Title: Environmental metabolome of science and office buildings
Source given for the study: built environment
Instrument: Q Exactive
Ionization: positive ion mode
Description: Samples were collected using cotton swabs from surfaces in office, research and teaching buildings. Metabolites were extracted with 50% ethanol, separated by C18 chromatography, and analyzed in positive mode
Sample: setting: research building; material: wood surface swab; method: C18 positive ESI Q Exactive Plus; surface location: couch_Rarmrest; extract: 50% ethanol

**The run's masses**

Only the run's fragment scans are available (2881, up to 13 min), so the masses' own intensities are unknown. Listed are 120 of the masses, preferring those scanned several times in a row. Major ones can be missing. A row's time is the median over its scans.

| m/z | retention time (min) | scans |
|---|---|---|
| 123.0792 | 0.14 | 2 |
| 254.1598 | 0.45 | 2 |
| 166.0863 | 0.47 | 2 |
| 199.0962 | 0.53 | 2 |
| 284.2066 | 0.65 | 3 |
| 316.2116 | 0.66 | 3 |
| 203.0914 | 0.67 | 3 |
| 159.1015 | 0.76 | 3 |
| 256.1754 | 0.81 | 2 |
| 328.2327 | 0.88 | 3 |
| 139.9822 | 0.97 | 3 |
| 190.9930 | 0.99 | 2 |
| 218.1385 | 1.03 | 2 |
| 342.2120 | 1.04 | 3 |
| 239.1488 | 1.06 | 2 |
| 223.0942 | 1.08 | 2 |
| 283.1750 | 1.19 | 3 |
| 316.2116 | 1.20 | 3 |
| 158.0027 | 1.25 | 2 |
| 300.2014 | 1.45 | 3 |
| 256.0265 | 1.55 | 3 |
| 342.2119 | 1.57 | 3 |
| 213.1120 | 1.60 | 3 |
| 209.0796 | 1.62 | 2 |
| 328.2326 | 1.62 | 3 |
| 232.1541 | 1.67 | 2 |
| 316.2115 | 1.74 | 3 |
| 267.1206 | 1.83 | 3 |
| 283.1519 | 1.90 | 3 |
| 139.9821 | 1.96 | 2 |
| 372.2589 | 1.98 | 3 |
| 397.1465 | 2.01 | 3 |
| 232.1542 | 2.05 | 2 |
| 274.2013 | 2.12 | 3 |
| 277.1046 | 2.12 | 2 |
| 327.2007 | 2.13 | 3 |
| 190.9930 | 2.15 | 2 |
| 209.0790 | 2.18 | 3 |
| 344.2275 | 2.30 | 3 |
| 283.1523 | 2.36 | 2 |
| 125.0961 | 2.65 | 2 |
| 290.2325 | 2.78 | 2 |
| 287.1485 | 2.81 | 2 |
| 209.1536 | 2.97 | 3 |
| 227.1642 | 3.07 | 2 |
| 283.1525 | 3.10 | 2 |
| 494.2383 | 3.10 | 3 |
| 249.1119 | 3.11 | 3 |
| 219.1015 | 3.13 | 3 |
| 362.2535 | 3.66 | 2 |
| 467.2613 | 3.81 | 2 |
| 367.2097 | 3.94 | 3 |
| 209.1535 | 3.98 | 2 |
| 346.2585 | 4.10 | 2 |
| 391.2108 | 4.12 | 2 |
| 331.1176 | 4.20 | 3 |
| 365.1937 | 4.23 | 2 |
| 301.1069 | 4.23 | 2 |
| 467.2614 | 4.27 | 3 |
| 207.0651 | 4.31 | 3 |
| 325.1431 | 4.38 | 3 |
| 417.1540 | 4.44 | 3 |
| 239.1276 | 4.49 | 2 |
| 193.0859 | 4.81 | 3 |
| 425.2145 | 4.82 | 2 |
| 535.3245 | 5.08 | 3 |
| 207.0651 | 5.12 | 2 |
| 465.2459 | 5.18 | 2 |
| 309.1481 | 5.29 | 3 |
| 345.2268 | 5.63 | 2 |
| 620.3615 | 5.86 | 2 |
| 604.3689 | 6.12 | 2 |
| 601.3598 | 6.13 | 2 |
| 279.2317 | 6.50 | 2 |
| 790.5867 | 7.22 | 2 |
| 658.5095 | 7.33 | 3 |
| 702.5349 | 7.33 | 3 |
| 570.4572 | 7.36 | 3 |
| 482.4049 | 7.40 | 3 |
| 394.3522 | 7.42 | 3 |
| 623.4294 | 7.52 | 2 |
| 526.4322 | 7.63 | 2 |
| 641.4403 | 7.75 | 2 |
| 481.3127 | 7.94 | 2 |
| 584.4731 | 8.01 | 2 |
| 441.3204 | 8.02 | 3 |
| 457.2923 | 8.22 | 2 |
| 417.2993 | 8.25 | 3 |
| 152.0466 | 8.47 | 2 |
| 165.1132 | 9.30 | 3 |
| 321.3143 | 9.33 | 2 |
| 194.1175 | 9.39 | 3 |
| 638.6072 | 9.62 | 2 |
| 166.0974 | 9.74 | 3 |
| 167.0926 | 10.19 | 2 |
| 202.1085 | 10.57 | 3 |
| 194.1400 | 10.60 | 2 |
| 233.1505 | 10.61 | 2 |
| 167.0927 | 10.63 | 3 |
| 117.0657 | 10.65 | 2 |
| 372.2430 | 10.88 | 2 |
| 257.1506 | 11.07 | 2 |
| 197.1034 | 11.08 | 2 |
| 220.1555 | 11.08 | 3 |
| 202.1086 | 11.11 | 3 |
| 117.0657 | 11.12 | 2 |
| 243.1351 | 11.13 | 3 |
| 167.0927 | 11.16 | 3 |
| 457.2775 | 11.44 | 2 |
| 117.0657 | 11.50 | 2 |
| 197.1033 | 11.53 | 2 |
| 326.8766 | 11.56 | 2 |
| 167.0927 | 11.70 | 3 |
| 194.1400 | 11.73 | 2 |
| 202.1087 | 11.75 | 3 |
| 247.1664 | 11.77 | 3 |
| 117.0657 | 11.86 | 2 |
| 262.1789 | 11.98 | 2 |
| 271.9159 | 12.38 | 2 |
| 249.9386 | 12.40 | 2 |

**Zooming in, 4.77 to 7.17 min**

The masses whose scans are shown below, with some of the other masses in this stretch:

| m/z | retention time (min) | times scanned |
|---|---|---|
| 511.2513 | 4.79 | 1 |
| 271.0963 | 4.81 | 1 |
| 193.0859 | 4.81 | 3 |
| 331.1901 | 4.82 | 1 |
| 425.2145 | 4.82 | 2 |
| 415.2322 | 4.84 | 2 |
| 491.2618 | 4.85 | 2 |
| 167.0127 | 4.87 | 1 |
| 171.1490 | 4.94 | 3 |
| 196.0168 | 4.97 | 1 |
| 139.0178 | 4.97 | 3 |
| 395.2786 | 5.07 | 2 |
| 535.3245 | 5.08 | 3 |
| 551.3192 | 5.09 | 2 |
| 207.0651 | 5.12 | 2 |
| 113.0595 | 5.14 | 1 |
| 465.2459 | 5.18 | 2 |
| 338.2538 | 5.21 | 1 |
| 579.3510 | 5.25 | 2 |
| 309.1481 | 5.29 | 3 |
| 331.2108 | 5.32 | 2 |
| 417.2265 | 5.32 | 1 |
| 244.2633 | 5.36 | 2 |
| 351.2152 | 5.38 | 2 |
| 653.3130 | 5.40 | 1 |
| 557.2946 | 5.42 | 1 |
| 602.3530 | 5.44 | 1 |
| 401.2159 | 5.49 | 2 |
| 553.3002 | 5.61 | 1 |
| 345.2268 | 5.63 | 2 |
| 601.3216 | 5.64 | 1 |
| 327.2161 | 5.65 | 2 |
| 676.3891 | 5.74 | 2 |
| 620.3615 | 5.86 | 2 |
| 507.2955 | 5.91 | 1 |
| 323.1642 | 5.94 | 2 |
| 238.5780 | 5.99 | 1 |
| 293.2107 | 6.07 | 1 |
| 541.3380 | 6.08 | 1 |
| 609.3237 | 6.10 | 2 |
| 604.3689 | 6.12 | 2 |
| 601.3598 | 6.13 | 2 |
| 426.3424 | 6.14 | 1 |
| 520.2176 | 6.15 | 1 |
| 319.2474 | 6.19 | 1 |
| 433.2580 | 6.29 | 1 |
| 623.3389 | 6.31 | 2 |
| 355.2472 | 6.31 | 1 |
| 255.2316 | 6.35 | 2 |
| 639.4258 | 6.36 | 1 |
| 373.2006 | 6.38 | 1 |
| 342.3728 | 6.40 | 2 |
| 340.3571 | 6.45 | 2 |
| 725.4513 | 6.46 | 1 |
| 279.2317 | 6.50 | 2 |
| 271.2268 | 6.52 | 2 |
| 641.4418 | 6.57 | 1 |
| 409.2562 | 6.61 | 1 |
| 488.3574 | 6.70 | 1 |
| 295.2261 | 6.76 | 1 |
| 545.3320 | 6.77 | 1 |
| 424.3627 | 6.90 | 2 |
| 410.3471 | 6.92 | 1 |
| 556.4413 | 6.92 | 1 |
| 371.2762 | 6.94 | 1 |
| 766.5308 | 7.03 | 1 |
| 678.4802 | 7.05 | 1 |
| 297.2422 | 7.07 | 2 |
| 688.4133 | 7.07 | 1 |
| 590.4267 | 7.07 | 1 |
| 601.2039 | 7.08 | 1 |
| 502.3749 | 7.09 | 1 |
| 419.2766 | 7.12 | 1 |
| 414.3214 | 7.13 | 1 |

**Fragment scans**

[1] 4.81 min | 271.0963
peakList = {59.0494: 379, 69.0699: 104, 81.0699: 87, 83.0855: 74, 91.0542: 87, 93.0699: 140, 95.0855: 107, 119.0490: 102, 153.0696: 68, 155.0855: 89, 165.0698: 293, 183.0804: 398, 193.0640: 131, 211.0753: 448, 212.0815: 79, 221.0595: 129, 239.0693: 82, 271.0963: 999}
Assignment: [M+H]+ of C16H14O4; a weak lead is COc1cc(C=Cc2ccc(O)c(C=O)c2)ccc1O or something close to it. Estimated probability 0.50. Class: Stilbenes.
Annotated peaks:
- 59.0494 C3H7O+
- 69.0699 C5H9+
- 81.0699 C6H9+
- 91.0542 C7H7+
- 93.0699 C7H9+
- 119.0490 C8H7O+
- 153.0696 C12H9+
- 155.0855 C12H11+
- 165.0698 C13H9+
- 183.0804 C13H11O+ (C3H4O3 lost)
- 193.0640 C14H9O+ (C2H6O3 lost)
- 211.0753 C14H11O2+ (C2H4O2 lost)
- 221.0595 C15H9O2+
- 239.0693 C15H11O3+ (CH4O lost)
- 271.0963 precursor
Ranked candidates for C16H14O4 [M+H]+:
- 12% COc1cc(C=Cc2ccc(O)c(C=O)c2)ccc1O
- 5% COc1cc(C=Cc2ccc(O)cc2)cc(C=O)c1O (in silico)
- 83% other

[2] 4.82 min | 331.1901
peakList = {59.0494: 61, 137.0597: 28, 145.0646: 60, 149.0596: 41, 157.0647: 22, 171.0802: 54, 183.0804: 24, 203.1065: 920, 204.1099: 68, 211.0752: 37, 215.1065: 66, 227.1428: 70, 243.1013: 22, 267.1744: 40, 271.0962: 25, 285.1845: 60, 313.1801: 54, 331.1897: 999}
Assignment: [M+H]+ of C20H26O4; a weak lead is 15-Hydroxy-7-oxodehydroabietic acid, CC(C)(O)c1ccc2c(c1)C(=O)CC1C(C)(C(=O)O)CCCC21C or something close to it. Estimated probability 0.56.
Annotated peaks:
- 59.0494 C3H7O+
- 145.0646 C10H9O+
- 149.0596 C9H9O2+
- 171.0802 C12H11O+
- 203.1065 C13H15O2+
- 215.1065 C14H15O2+
- 227.1428 C16H19O+
- 267.1744 C19H23O+ (CH2O2 + H2O lost)
- 285.1845 C19H25O2+ (CH2O2 lost)
- 313.1801 C20H25O3+ (H2O lost)
- 331.1897 precursor
Ranked candidates for C20H26O4 [M+H]+:
- 39% 15-Hydroxy-7-oxodehydroabietic acid, CC(C)(O)c1ccc2c(c1)C(=O)CC1C(C)(C(=O)O)CCCC21C
- 61% other

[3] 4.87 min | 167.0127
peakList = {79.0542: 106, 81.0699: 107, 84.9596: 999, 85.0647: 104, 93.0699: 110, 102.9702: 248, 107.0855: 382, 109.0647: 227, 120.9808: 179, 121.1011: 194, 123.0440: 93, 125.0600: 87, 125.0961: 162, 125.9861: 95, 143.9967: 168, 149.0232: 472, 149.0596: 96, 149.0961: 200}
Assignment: Reads as inorganic or metal-containing ion. This scan alone may not settle the call. Estimated probability 0.78.

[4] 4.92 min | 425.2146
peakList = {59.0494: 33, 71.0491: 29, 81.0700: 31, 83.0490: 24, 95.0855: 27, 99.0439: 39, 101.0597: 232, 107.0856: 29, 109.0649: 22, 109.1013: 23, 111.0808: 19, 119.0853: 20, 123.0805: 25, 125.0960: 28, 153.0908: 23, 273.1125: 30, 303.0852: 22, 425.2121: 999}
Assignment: Tentative composition C20H34NaO8+. Another ion of the same compound would help confirm this. Estimated probability 0.52.
Annotated peaks:
- 59.0494 C3H7O+
- 71.0491 C4H7O+
- 81.0700 C6H9+
- 83.0490 C5H7O+
- 95.0855 C7H11+
- 99.0439 C5H7O2+
- 101.0597 C5H9O2+
- 107.0856 C8H11+
- 109.0649 C7H9O+
- 109.1013 C8H13+
- 111.0808 C7H11O+
- 119.0853 C9H11+
- 123.0805 C8H11O+
- 125.0960 C8H13O+
- 153.0908 C9H13O2+
- 425.2121 precursor

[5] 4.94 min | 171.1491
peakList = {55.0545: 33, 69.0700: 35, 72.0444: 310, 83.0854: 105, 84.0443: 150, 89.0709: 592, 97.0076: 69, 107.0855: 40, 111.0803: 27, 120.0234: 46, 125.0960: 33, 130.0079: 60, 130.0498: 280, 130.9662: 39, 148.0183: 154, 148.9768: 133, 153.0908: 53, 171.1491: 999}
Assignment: Likely formula C9H18N2O ([M+H]+, ion C9H19N2O+). Estimated probability 0.90.
Annotated peaks:
- 55.0545 C4H7+
- 69.0700 C5H9+
- 72.0444 C3H6NO+ (C6H13N lost)
- 83.0854 C6H11+ (C3H8N2O lost)
- 84.0443 C4H6NO+ (C5H13N lost)
- 89.0709 C3H9N2O+ (C6H10 lost)
- 107.0855 C8H11+
- 111.0803 C7H11O+ (C2H8N2 lost)
- 125.0960 C8H13O+ (CH6N2 lost)
- 171.1491 precursor
Ranked candidates for C9H18N2O [M+H]+:
- 14% 3-Cyclohexyl-1,1-dimethylurea, CN(C)C(=O)NC1CCCCC1
- 86% other

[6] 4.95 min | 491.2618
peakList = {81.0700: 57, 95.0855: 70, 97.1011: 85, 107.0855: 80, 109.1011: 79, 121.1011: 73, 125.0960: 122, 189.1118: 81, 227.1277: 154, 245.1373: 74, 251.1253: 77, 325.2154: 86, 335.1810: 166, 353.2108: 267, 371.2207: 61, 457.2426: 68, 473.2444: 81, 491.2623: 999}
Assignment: Likely formula C25H40O8 ([M+Na]+, ion C25H40NaO8+). Estimated probability 0.73.
Annotated peaks:
- 81.0700 C6H9+
- 95.0855 C7H11+
- 97.1011 C7H13+
- 107.0855 C8H11+
- 109.1011 C8H13+
- 121.1011 C9H13+
- 125.0960 C8H13O+
- 189.1118 C9H17O4+
- 227.1277 C12H19O4+
- 245.1373 C12H21O5+
- 251.1253 C12H20NaO4+
- 325.2154 C22H29O2+
- 353.2108 C23H29O3+
- 371.2207 C23H31O4+
- 491.2623 precursor

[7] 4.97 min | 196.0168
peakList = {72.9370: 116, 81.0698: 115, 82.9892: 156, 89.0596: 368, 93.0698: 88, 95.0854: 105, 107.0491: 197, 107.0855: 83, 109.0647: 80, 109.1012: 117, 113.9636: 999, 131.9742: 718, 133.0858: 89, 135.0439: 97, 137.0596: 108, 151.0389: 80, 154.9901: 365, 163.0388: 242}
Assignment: Reads as iron adduct ion (FeC6H10N3O+). Estimated probability 0.60.

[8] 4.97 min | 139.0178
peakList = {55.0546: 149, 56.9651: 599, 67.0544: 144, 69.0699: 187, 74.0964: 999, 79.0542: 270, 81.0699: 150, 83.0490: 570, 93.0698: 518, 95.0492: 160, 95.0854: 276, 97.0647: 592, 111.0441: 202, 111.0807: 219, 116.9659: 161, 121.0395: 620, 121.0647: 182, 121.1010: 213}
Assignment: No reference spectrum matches. No confident formula. Small ions: 55.0546 C4H7+.

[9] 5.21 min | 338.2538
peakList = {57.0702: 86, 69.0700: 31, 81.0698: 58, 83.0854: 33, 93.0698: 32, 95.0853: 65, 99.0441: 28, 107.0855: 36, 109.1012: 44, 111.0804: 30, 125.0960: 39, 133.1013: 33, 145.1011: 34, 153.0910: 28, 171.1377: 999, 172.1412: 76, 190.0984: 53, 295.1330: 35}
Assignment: [M+NH4]+ of C16H32O6; a weak lead is 2-[2-[2-(2-hydroxyethoxy)ethoxy]ethoxy]ethyl octanoate, CCCCCCCC(=O)OCCOCCOCCOCCO or something close to it. Estimated probability 0.50.
Annotated peaks:
- 57.0702 C4H9+
- 81.0698 C6H9+
- 95.0853 C7H11+
- 109.1012 C8H13+
- 171.1377 C10H19O2+
Ranked candidates for C16H32O6 [M+NH4]+:
- 32% 2-[2-[2-(2-hydroxyethoxy)ethoxy]ethoxy]ethyl octanoate, CCCCCCCC(=O)OCCOCCOCCOCCO
- 68% other

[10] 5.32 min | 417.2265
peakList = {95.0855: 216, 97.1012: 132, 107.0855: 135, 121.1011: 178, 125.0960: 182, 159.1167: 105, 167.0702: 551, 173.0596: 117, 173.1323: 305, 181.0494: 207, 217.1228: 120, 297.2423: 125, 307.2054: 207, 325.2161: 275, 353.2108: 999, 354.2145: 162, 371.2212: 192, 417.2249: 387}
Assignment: The ion is C24H33O6+. Estimated probability 0.99.
Annotated peaks:
- 95.0855 C7H11+
- 97.1012 C7H13+
- 107.0855 C8H11+
- 121.1011 C9H13+
- 125.0960 C8H13O+
- 159.1167 C12H15+
- 167.0702 C9H11O3+
- 173.0596 C11H9O2+
- 173.1323 C13H17+
- 181.0494 C9H9O4+
- 217.1228 C14H17O2+
- 307.2054 C22H27O+
- 325.2161 C22H29O2+ (C2H4O4 lost)
- 353.2108 C23H29O3+ (CH2O2 + H2O lost)
- 371.2212 C23H31O4+ (CH2O2 lost)
- 417.2249 precursor

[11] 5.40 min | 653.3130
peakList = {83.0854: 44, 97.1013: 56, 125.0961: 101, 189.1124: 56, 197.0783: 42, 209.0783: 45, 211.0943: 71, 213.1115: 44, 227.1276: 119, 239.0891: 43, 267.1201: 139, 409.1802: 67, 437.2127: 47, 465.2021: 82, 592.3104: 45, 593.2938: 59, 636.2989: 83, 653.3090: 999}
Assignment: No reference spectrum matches. No confident formula. Small ions: 125.0961 C8H13O+, 97.1013 C7H13+, 83.0854 C6H11+.

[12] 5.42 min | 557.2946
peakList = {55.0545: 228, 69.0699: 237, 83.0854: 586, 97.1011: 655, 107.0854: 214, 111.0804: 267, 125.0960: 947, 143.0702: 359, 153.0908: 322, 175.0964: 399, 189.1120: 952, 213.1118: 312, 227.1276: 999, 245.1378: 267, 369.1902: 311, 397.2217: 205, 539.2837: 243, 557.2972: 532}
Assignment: The ion is C28H45O11+. Estimated probability 0.95.
Annotated peaks:
- 55.0545 C4H7+
- 69.0699 C5H9+
- 83.0854 C6H11+
- 97.1011 C7H13+
- 107.0854 C8H11+
- 111.0804 C7H11O+
- 125.0960 C8H13O+
- 143.0702 C7H11O3+
- 153.0908 C9H13O2+
- 175.0964 C8H15O4+
- 189.1120 C9H17O4+
- 213.1118 C11H17O4+
- 227.1276 C12H19O4+
- 245.1378 C12H21O5+
- 369.1902 C19H29O7+
- 397.2217 C21H33O7+
- 539.2837 C28H43O10+ (H2O lost)
- 557.2972 precursor

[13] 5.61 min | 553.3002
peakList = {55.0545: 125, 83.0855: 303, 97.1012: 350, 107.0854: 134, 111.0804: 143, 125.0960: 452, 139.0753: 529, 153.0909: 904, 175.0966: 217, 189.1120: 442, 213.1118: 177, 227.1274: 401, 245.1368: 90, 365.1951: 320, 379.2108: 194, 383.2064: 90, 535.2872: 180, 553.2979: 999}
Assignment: Tentative composition C29H45O10+. Another ion of the same compound would help confirm this. Estimated probability 0.71.
Annotated peaks:
- 55.0545 C4H7+
- 83.0855 C6H11+
- 97.1012 C7H13+
- 107.0854 C8H11+
- 111.0804 C7H11O+
- 125.0960 C8H13O+
- 139.0753 C8H11O2+
- 153.0909 C9H13O2+
- 175.0966 C8H15O4+
- 189.1120 C9H17O4+
- 213.1118 C11H17O4+
- 227.1274 C12H19O4+
- 365.1951 C20H29O6+
- 379.2108 C21H31O6+
- 383.2064 C20H31O7+
- 553.2979 precursor

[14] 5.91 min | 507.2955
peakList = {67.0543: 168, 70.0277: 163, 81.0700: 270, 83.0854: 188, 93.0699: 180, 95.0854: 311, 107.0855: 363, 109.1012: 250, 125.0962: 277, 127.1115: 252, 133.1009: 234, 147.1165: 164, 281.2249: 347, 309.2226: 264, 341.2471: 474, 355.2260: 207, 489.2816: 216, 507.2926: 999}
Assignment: Tentative composition C28H43O8+. Estimated probability 0.59.
Annotated peaks:
- 67.0543 C5H7+
- 81.0700 C6H9+
- 83.0854 C6H11+
- 93.0699 C7H9+
- 95.0854 C7H11+
- 107.0855 C8H11+
- 109.1012 C8H13+
- 125.0962 C8H13O+
- 127.1115 C8H15O+
- 133.1009 C10H13+
- 147.1165 C11H15+
- 341.2471 C23H33O2+
- 355.2260 C23H31O3+
- 507.2926 precursor

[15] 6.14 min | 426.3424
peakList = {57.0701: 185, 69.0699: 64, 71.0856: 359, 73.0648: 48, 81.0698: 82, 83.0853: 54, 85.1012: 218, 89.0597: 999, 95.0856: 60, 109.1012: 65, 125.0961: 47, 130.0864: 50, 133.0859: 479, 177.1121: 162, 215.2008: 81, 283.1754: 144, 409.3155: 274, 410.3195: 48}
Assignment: Likely formula C21H44O7 ([M+NH4]+, ion C21H48NO7+). Estimated probability 0.99. Class: Organooxygen compounds.
Annotated peaks:
- 57.0701 C4H9+
- 69.0699 C5H9+
- 71.0856 C5H11+
- 73.0648 C4H9O+
- 81.0698 C6H9+
- 83.0853 C6H11+
- 85.1012 C6H13+
- 89.0597 C4H9O2+
- 95.0856 C7H11+
- 109.1012 C8H13+
- 125.0961 C8H13O+
- 133.0859 C6H13O3+
- 177.1121 C8H17O4+
- 215.2008 C13H27O2+
- 283.1754 C12H27O7+
- 409.3155 C21H45O7+ (NH3 lost)

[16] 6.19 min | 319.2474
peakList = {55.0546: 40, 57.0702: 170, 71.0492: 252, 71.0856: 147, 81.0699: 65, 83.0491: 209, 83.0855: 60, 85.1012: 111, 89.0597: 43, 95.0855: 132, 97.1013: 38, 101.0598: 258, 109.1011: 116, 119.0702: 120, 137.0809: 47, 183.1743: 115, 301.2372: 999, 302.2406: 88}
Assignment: Likely formula C17H34O5 ([M+H]+, ion C17H35O5+). Estimated probability 1.00. Class: Fatty Acyls.
Annotated peaks:
- 57.0702 C4H9+
- 71.0492 C4H7O+
- 71.0856 C5H11+
- 81.0699 C6H9+
- 83.0491 C5H7O+
- 83.0855 C6H11+
- 85.1012 C6H13+
- 95.0855 C7H11+
- 101.0598 C5H9O2+
- 109.1011 C8H13+
- 119.0702 C5H11O3+
- 137.0809 C5H13O4+
- 183.1743 C12H23O+
- 301.2372 C17H33O4+ (H2O lost)
Ranked candidates for C17H34O5 [M+H]+:
- 33% [3-hydroxy-2,2-bis(hydroxymethyl)propyl] dodecanoate, CCCCCCCCCCCC(=O)OCC(CO)(CO)CO
- 67% other

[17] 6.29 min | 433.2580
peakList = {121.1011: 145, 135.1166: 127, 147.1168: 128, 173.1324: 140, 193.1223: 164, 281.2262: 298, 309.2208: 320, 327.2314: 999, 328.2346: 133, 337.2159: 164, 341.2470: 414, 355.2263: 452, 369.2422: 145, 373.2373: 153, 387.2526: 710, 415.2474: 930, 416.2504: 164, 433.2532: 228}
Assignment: The ion is C25H37O6+. Estimated probability 0.99.
Annotated peaks:
- 121.1011 C9H13+
- 135.1166 C10H15+
- 147.1168 C11H15+
- 173.1324 C13H17+
- 193.1223 C12H17O2+
- 281.2262 C21H29+
- 309.2208 C22H29O+
- 327.2314 C22H31O2+
- 337.2159 C23H29O2+
- 341.2470 C23H33O2+ (C2H4O4 lost)
- 355.2263 C23H31O3+ (C2H6O3 lost)
- 369.2422 C24H33O3+ (CH2O2 + H2O lost)
- 373.2373 C23H33O4+ (C2H4O2 lost)
- 387.2526 C24H35O4+ (CH2O2 lost)
- 415.2474 C25H35O5+ (H2O lost)
- 433.2532 precursor

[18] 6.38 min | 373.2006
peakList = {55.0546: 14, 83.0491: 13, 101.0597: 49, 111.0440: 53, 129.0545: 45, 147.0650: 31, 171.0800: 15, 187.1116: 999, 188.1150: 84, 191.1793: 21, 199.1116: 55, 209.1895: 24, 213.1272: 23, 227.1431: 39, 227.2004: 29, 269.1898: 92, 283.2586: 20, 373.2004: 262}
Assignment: Likely formula C22H28O5 ([M+H]+, ion C22H29O5+). Estimated probability 0.95. Class: Prenol lipids.
Annotated peaks:
- 101.0597 C5H9O2+
- 111.0440 C6H7O2+
- 129.0545 C6H9O3+
- 187.1116 C13H15O+
- 199.1116 C14H15O+
- 269.1898 C19H25O+
- 373.2004 precursor

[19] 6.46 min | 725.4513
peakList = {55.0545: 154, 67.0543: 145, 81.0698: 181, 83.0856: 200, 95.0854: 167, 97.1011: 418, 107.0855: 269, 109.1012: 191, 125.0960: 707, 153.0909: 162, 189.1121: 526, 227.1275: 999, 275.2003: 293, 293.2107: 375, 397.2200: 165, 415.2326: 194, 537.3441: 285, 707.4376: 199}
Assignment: Best formula C38H57FN8O5 as [M+H]+; not identified further.
Annotated peaks:
- 55.0545 C4H7+
- 67.0543 C5H7+
- 81.0698 C6H9+
- 83.0856 C6H11+
- 95.0854 C7H11+
- 97.1011 C7H13+
- 107.0855 C8H11+
- 109.1012 C8H13+
- 125.0960 C8H13O+
- 153.0909 C9H13O2+
- 189.1121 C9H17O4+
- 227.1275 C12H19O4+
- 275.2003 C18H27O2+
- 293.2107 C18H29O3+
- 397.2200 C17H29N6O5+
- 707.4376 C38H56FN8O4+ (H2O lost)

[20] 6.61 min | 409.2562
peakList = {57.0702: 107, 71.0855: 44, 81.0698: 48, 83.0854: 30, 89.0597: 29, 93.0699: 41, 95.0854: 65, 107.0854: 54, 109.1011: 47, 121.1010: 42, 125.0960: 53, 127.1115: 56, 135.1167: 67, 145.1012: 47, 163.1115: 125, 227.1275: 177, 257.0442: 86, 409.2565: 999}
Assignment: Likely formula C21H38O6 ([M+Na]+, ion C21H38NaO6+). Estimated probability 0.92. Class: Fatty Acyls. Another ion of the same compound would help confirm this.
Annotated peaks:
- 57.0702 C4H9+
- 71.0855 C5H11+
- 81.0698 C6H9+
- 83.0854 C6H11+
- 93.0699 C7H9+
- 95.0854 C7H11+
- 107.0854 C8H11+
- 109.1011 C8H13+
- 121.1010 C9H13+
- 125.0960 C8H13O+
- 127.1115 C8H15O+
- 135.1167 C10H15+
- 145.1012 C11H13+
- 163.1115 C11H15O+
- 227.1275 C12H19O4+
- 409.2565 precursor

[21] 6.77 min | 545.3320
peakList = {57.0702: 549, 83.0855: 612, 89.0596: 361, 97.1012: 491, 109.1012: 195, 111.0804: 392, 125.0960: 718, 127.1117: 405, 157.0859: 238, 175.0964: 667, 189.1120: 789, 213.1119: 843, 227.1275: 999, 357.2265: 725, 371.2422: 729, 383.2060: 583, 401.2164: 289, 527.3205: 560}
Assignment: The ion is C28H49O10+. Estimated probability 1.00. Class: Glycerolipids.
Annotated peaks:
- 57.0702 C4H9+
- 83.0855 C6H11+
- 89.0596 C4H9O2+
- 97.1012 C7H13+
- 109.1012 C8H13+
- 111.0804 C7H11O+
- 125.0960 C8H13O+
- 127.1117 C8H15O+
- 157.0859 C8H13O3+
- 175.0964 C8H15O4+
- 189.1120 C9H17O4+
- 213.1119 C11H17O4+
- 227.1275 C12H19O4+
- 357.2265 C19H33O6+
- 371.2422 C20H35O6+
- 383.2060 C20H31O7+
- 401.2164 C20H33O8+
- 527.3205 C28H47O9+ (H2O lost)

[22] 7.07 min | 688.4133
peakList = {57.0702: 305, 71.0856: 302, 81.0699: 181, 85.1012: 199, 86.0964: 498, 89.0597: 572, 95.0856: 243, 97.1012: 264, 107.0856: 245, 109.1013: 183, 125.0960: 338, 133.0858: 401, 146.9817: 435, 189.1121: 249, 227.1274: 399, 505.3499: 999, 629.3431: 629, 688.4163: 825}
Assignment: Likely the lipid PC 25:1;O2 (C33H64NO10P, [M+Na]+). This scan alone may not settle the call. Estimated probability 0.77.
Annotated peaks:
- 57.0702 C4H9+
- 71.0856 C5H11+
- 81.0699 C6H9+
- 85.1012 C6H13+
- 86.0964 C5H12N+
- 89.0597 C4H9O2+
- 95.0856 C7H11+
- 97.1012 C7H13+
- 107.0856 C8H11+
- 109.1013 C8H13+
- 125.0960 C8H13O+
- 133.0858 C6H13O3+
- 146.9817 C2H5NaO4P+
- 189.1121 C9H17O4+
- 227.1274 C12H19O4+
- 505.3499 C28H50NaO6+
- 629.3431 C30H55NaO10P+ (C3H9N lost)
- 688.4163 precursor

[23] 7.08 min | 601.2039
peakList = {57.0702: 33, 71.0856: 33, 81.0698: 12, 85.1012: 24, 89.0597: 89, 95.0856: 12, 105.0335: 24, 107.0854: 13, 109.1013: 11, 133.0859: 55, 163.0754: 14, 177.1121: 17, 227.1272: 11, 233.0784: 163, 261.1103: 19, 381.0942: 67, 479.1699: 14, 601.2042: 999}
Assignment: Likely formula C32H34O10 ([M+Na]+, ion C32H34NaO10+). Another ion of the same compound would help confirm this. Estimated probability 0.83.
Annotated peaks:
- 57.0702 C4H9+
- 71.0856 C5H11+
- 81.0698 C6H9+
- 85.1012 C6H13+
- 89.0597 C4H9O2+
- 95.0856 C7H11+
- 105.0335 C7H5O+
- 107.0854 C8H11+
- 109.1013 C8H13+
- 133.0859 C6H13O3+
- 163.0754 C10H11O2+
- 177.1121 C8H17O4+
- 227.1272 C12H19O4+
- 233.0784 C11H14NaO4+
- 261.1103 C13H18NaO4+
- 381.0942 C19H18NaO7+
- 479.1699 C27H27O8+
- 601.2042 precursor

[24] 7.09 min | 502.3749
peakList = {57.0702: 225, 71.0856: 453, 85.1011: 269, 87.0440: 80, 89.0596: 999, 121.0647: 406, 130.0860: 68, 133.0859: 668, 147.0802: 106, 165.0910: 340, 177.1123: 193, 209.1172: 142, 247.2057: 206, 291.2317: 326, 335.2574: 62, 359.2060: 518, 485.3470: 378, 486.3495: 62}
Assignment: Likely formula C27H48O7 ([M+NH4]+, ion C27H52NO7+). Estimated probability 0.98. Class: Benzene and substituted derivatives.
Annotated peaks:
- 57.0702 C4H9+
- 71.0856 C5H11+
- 85.1011 C6H13+
- 87.0440 C4H7O2+
- 121.0647 C8H9O+
- 147.0802 C10H11O+
- 165.0910 C10H13O2+
- 209.1172 C12H17O3+
- 247.2057 C17H27O+
- 359.2060 C18H31O7+
- 485.3470 C27H49O7+ (NH3 lost)
Ranked candidates for C27H48O7 [M+NH4]+:
- 21% CCCCCCC(C)(C)c1ccc(OCCOCCOCCOCCOCCOCCO)cc1
- 14% CCCCCCCCCc1ccc(OCCOCCOCCOCCOCCOCCO)cc1
- 65% other

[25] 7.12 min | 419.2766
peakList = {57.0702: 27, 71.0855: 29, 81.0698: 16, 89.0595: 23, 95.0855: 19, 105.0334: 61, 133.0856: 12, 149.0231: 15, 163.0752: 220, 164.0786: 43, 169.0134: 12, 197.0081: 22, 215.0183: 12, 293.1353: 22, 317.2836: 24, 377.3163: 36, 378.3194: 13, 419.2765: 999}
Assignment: Tentative composition C23H40NaO5+. Estimated probability 0.63.
Annotated peaks:
- 57.0702 C4H9+
- 71.0855 C5H11+
- 81.0698 C6H9+
- 95.0855 C7H11+
- 105.0334 C7H5O+
- 149.0231 C8H5O3+
- 163.0752 C10H11O2+
- 293.1353 C14H22NaO5+
- 317.2836 C22H37O+
- 419.2765 precursor
Ranked candidates for C23H40O5 [M+Na]+:
- 9% nonoxynol 4, CCCCCCCCCc1ccc(OCCOCCOCCOCCO)cc1
- 7% CCCCCCC(C)(C)c1ccc(OCCOCCOCCOCCO)cc1
- 84% other

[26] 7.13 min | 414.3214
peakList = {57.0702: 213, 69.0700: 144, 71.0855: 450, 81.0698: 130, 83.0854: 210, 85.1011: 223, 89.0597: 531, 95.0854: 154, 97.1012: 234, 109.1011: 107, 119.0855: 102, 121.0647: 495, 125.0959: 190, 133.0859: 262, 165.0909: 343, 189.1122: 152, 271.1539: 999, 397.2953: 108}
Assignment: [M+NH4]+ of C23H40O5; a weak lead is nonoxynol 4, CCCCCCCCCc1ccc(OCCOCCOCCOCCO)cc1 or something close to it. Estimated probability 0.50.
Annotated peaks:
- 57.0702 C4H9+
- 69.0700 C5H9+
- 71.0855 C5H11+
- 81.0698 C6H9+
- 83.0854 C6H11+
- 85.1011 C6H13+
- 95.0854 C7H11+
- 97.1012 C7H13+
- 109.1011 C8H13+
- 119.0855 C9H11+
- 121.0647 C8H9O+
- 125.0959 C8H13O+
- 165.0909 C10H13O2+
- 189.1122 C9H17O4+
- 271.1539 C14H23O5+
- 397.2953 C23H41O5+ (NH3 lost)

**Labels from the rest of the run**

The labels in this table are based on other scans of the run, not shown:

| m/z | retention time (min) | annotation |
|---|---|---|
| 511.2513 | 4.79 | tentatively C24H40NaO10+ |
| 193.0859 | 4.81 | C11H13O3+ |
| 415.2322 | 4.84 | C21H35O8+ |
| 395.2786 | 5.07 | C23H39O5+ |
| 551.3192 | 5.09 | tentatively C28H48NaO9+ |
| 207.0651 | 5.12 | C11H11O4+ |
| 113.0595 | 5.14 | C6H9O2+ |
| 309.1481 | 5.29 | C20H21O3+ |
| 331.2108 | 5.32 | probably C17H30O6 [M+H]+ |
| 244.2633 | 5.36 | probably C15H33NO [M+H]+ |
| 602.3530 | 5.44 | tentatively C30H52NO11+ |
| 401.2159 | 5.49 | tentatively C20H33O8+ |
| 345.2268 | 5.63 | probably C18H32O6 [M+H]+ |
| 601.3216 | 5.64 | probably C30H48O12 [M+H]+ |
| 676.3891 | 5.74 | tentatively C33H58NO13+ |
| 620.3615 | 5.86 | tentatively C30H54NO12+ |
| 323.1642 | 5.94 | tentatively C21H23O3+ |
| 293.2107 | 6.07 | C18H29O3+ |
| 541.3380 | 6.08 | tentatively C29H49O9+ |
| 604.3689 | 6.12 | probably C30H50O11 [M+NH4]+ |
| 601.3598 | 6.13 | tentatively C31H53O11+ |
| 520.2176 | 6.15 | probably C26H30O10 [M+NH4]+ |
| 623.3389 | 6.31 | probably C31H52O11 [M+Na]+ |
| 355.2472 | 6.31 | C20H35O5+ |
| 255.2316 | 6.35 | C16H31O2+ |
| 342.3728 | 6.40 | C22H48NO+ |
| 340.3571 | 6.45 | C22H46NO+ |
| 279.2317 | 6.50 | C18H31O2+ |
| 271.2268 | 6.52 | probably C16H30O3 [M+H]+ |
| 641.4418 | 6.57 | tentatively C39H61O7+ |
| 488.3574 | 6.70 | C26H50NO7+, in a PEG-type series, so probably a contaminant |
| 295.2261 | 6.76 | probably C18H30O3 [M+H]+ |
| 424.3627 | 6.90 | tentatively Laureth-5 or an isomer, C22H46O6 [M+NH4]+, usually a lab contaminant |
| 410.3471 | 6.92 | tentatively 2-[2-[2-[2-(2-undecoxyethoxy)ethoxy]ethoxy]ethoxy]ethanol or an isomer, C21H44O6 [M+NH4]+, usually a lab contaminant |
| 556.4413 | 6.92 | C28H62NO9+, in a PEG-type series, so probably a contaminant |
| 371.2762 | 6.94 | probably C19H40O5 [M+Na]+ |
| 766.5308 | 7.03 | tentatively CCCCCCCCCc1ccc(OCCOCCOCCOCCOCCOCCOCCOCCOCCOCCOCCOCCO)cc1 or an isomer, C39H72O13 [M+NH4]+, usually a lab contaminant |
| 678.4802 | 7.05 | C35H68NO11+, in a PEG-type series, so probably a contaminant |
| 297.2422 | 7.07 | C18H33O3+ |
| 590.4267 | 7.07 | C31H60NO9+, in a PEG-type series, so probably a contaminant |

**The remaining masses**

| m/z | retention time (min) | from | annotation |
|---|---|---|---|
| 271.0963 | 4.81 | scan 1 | tentatively COc1cc(C=Cc2ccc(O)c(C=O)c2)ccc1O or an isomer, C16H14O4 [M+H]+ |
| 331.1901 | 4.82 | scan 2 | tentatively 15-Hydroxy-7-oxodehydroabietic acid or an isomer, C20H26O4 [M+H]+ |
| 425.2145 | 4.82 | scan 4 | tentatively C20H34NaO8+ |
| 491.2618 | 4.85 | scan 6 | probably C25H40O8 [M+Na]+ |
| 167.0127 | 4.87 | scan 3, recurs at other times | probably an inorganic or metal-containing ion (perhaps background, or a peak's tail) |
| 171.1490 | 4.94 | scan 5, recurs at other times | probably C9H18N2O [M+H]+ (perhaps background, or a peak's tail) |
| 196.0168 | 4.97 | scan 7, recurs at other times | probably an iron adduct ion (perhaps background, or a peak's tail) |
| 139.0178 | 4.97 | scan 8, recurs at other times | unknown (perhaps background, or a peak's tail) |
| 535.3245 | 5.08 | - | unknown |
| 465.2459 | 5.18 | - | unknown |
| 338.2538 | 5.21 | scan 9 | tentatively 2-[2-[2-(2-hydroxyethoxy)ethoxy]ethoxy]ethyl octanoate or an isomer, C16H32O6 [M+NH4]+, usually a lab contaminant |
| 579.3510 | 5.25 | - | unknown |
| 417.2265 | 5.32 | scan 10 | C24H33O6+ |
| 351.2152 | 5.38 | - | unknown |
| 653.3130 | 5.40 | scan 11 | unknown |
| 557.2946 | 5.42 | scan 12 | C28H45O11+ |
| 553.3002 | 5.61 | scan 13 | tentatively C29H45O10+ |
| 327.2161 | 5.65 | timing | probably [M+H-H2O]+ of the molecule that gives 345.2268 (C18H32O6) |
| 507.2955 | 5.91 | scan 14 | tentatively C28H43O8+ |
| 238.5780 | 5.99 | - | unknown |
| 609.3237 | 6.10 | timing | probably [M+Na]+ of the molecule that gives 604.3689 (C30H50O11) |
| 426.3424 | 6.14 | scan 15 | probably C21H44O7 [M+NH4]+ |
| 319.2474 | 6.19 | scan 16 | probably C17H34O5 [M+H]+ |
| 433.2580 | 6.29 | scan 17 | C25H37O6+ |
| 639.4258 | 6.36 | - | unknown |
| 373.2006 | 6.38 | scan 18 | probably C22H28O5 [M+H]+ |
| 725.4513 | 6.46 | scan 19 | probably C38H57FN8O5 [M+H]+ |
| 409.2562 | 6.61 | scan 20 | probably C21H38O6 [M+Na]+ |
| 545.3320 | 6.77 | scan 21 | C28H49O10+ |
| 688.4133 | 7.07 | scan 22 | likely PC 25:1;O2, C33H64NO10P [M+Na]+ |
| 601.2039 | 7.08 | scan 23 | probably C32H34O10 [M+Na]+ |
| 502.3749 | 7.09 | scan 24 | probably C27H48O7 [M+NH4]+, in a PEG-type series, so probably a contaminant |
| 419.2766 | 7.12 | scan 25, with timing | probably [M+Na]+ of the molecule that gives 414.3214 (tentatively nonoxynol 4 or an isomer), usually a lab contaminant |
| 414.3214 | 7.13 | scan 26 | tentatively nonoxynol 4 or an isomer, C23H40O5 [M+NH4]+, usually a lab contaminant |

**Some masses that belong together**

- At 5.63 min, 2 masses probably come from one molecule, C18H32O6: 345.2268 [M+H]+ and 327.2161 [M+H-H2O]+.
- At 6.12 min, 2 masses probably come from one molecule, C30H50O11: 604.3689 [M+NH4]+ and 609.3237 [M+Na]+.
- At 7.13 min, 2 masses probably come from one molecule, tentatively nonoxynol 4 or an isomer (C23H40O5), usually a lab contaminant: 414.3214 [M+NH4]+ and 419.2766 [M+Na]+.